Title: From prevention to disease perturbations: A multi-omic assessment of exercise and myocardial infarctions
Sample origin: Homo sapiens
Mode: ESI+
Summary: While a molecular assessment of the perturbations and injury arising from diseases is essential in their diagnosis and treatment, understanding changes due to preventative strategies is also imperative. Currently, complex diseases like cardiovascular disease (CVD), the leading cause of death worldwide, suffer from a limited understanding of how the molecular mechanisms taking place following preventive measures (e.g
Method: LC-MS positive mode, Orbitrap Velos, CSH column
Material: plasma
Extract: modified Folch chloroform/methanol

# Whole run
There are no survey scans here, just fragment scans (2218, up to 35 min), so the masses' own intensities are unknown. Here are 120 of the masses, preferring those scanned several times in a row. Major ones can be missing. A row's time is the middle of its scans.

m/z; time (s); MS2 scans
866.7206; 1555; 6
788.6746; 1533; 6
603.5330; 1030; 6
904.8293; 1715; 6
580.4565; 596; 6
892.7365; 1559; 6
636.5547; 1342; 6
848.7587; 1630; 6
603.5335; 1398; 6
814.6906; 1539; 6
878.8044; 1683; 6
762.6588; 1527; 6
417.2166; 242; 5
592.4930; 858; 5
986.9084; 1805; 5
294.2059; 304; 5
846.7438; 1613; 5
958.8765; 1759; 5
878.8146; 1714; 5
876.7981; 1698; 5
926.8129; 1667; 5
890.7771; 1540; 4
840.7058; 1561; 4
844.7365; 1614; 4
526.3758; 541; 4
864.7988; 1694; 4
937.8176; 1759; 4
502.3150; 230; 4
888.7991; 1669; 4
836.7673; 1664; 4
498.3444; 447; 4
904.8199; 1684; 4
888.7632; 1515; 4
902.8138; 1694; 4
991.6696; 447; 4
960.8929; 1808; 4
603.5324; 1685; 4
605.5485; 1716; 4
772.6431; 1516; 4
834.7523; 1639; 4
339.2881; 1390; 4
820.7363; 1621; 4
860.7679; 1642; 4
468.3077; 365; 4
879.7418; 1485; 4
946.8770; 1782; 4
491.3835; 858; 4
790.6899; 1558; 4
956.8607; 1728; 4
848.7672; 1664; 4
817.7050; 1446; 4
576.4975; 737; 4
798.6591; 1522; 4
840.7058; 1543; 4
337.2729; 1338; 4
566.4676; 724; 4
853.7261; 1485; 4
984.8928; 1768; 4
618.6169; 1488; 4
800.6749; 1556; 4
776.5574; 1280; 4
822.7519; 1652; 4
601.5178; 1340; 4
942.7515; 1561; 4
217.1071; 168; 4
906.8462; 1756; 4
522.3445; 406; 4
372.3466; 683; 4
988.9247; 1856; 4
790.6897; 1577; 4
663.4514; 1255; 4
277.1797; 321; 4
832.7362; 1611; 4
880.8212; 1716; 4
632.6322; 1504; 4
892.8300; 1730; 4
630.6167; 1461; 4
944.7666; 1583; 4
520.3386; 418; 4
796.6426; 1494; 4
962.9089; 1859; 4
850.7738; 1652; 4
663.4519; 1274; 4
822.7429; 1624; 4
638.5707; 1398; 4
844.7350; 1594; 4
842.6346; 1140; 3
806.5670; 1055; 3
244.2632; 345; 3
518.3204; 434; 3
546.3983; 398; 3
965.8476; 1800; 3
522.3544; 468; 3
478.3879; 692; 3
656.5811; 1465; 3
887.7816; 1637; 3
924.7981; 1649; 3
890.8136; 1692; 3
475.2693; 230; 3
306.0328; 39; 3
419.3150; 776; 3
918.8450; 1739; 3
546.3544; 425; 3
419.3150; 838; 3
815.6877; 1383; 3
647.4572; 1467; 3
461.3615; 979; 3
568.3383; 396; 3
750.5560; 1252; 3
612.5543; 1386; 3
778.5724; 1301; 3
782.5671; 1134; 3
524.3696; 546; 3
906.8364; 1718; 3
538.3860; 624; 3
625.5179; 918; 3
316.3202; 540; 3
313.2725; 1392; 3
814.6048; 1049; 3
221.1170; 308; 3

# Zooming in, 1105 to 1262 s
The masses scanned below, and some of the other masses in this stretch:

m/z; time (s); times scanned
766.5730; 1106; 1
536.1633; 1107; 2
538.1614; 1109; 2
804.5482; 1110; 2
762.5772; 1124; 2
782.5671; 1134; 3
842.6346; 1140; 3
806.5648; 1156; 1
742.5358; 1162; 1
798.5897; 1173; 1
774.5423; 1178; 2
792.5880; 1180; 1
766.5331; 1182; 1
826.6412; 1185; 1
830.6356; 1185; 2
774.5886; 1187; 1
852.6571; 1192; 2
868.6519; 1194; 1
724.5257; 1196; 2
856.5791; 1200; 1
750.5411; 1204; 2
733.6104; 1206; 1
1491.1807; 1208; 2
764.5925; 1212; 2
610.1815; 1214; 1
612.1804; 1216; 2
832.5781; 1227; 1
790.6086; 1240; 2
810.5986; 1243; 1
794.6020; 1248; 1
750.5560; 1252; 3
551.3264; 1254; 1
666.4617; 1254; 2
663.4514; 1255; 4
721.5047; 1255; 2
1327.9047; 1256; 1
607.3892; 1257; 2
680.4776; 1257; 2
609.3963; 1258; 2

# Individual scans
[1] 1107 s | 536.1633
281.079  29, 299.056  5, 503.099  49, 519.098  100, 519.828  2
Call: Reads as siloxane background ion. A better scan would help confirm this. Confidence 0.93.

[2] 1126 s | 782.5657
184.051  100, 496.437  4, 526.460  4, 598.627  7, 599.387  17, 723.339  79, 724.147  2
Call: Ion formula probably C44H81NO8P+. Confidence 0.66.
Fragment ions: 598.627 C42H80N+

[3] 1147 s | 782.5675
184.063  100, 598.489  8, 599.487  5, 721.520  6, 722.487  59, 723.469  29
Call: Ion formula probably C44H81NO8P+.

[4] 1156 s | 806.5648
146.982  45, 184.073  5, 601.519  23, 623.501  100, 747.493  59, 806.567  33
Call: Likely the lipid PC 36:3 (C44H82NO8P, [M+Na]+). Confidence 0.84.
Fragment ions: 806.567 C44H82NNaO8P+ precursor; 747.493 C41H73NaO8P+ loss of C3H9N; 601.519 C39H69O4+; 146.982 C2H5NaO4P+

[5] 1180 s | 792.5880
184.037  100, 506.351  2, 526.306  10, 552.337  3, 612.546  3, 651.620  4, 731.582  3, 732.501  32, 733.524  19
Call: Tentatively the lipid PC 38:4 (C46H84NO8P, [M+H-H2O]+). A better scan would help confirm this. Confidence 0.67.
Fragment ions: 184.037 C4H11NO5P+

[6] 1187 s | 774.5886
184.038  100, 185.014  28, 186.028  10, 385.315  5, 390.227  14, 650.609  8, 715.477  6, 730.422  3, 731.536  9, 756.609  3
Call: Ion formula probably C46H80NO8+. A better scan would help confirm this.

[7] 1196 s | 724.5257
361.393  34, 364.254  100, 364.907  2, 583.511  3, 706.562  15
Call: Ion formula probably C41H75NO7P+.

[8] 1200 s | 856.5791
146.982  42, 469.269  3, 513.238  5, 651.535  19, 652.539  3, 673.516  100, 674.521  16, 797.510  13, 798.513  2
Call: Tentatively the lipid PC 40:6 (C48H84NO8P, [M+Na]+). Confidence 0.61.
Fragment ions: 797.510 C45H75NaO8P+ loss of C3H9N; 513.238 C27H39NaO6P+; 146.982 C2H5NaO4P+

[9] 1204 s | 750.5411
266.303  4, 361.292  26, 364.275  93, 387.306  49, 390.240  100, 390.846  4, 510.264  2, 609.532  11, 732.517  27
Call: Ion formula probably C43H77NO7P+. Confidence 0.77. Likely class: Glycerophospholipids. A better scan would help confirm this.
Fragment ions: 390.240 C19H37NO5P+; 387.306 C29H39+

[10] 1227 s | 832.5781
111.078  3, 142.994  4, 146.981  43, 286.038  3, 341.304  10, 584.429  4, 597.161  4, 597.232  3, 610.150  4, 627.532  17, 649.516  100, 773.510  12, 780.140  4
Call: Composition C46H84NNaO8P+; not identified further. Confidence 0.91. Likely class: Glycerophospholipids.
Fragment ions: 773.510 C43H75NaO8P+ loss of C3H9N; 341.304 C21H41O3+; 146.981 C2H5NaO4P+

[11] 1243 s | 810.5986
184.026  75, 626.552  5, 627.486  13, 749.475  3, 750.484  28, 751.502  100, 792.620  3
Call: Ion formula probably C46H85NO8P+. Some main peaks are unassigned, so the spectrum may be mixed.

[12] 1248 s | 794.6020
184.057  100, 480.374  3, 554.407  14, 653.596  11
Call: Ion formula probably C46H85NO7P+. A better scan would help confirm this.

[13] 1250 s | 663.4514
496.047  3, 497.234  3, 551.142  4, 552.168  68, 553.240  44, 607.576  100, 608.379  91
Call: Composition C42H64O4P+; not identified further. A better scan would help confirm this. Some main peaks are unassigned, so the spectrum may be mixed.

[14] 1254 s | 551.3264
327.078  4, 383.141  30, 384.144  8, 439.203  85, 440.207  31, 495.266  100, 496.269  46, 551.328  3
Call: Likely formula C34H47O4P ([M+H]+, ion C34H48O4P+). Confidence 0.72.
Fragment ions: 551.328 C34H48O4P+ precursor; 495.266 C30H40O4P+ loss of C4H8; 439.203 C26H32O4P+; 383.141 C22H24O4P+; 327.078 C18H16O4P+
Structure candidates for C34H47O4P [M+H]+, most likely first: bis(2,4-ditert-butylphenyl) phenyl phosphate, CC(C)(C)c1ccc(OP(=O)(Oc2ccccc2)Oc2ccc(C(C)(C)C)cc2C(C)(C)C)c(C(C)(C)C)c1 (28%); CC(C)(C)c1ccc(OP(=O)(Oc2ccc(C(C)(C)C)cc2)Oc2ccc(C(C)(C)C)cc2C(C)(C)C)cc1 (in silico) (3%); none of these (69%)

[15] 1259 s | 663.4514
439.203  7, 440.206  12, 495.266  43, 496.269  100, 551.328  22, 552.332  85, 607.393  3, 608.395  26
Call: [M+H]+ of C42H63O4P, probably Tris(2,4-di-tert-butylphenyl)phosphate, CC(C)(C)c1ccc(OP(=O)(Oc2ccc(C(C)(C)C)cc2C(C)(C)C)Oc2ccc(C(C)(C)C)cc2C(C)(C)C)c(C(C)(C)C)c1.

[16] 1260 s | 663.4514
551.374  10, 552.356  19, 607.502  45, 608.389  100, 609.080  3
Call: Composition C42H64O4P+; not identified further. A better scan would help confirm this. Some main peaks are unassigned, so the spectrum may be mixed.

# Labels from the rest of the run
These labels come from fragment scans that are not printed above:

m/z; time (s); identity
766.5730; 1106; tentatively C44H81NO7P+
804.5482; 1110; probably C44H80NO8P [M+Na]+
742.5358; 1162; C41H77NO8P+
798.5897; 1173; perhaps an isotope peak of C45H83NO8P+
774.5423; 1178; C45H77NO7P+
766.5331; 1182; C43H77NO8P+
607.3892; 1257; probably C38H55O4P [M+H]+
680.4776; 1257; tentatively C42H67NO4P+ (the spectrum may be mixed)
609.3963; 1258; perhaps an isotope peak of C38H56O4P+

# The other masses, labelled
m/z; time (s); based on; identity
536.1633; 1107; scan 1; probably a siloxane background ion
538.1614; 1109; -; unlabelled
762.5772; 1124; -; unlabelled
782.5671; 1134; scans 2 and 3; tentatively C44H81NO8P+
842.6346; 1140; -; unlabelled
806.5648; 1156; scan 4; likely PC 36:3, C44H82NO8P [M+Na]+
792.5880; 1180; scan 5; tentatively PC 38:4, C46H84NO8P [M+H-H2O]+
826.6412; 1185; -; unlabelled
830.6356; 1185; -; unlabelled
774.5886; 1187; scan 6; tentatively C46H80NO8+
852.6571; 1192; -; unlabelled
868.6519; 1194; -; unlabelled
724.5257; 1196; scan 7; tentatively C41H75NO7P+
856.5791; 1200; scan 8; tentatively PC 40:6, C48H84NO8P [M+Na]+
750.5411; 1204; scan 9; tentatively C43H77NO7P+
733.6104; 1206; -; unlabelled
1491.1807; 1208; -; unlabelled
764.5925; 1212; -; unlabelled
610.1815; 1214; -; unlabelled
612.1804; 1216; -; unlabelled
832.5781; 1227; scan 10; C46H84NNaO8P+
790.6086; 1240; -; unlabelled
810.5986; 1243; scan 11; tentatively C46H85NO8P+ (the spectrum may be mixed)
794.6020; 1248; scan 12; tentatively C46H85NO7P+
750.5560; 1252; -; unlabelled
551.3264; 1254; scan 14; probably C34H47O4P [M+H]+
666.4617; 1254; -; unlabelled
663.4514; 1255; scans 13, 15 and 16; likely Tris(2,4-di-tert-butylphenyl)phosphate, C42H63O4P [M+H]+, usually a lab contaminant
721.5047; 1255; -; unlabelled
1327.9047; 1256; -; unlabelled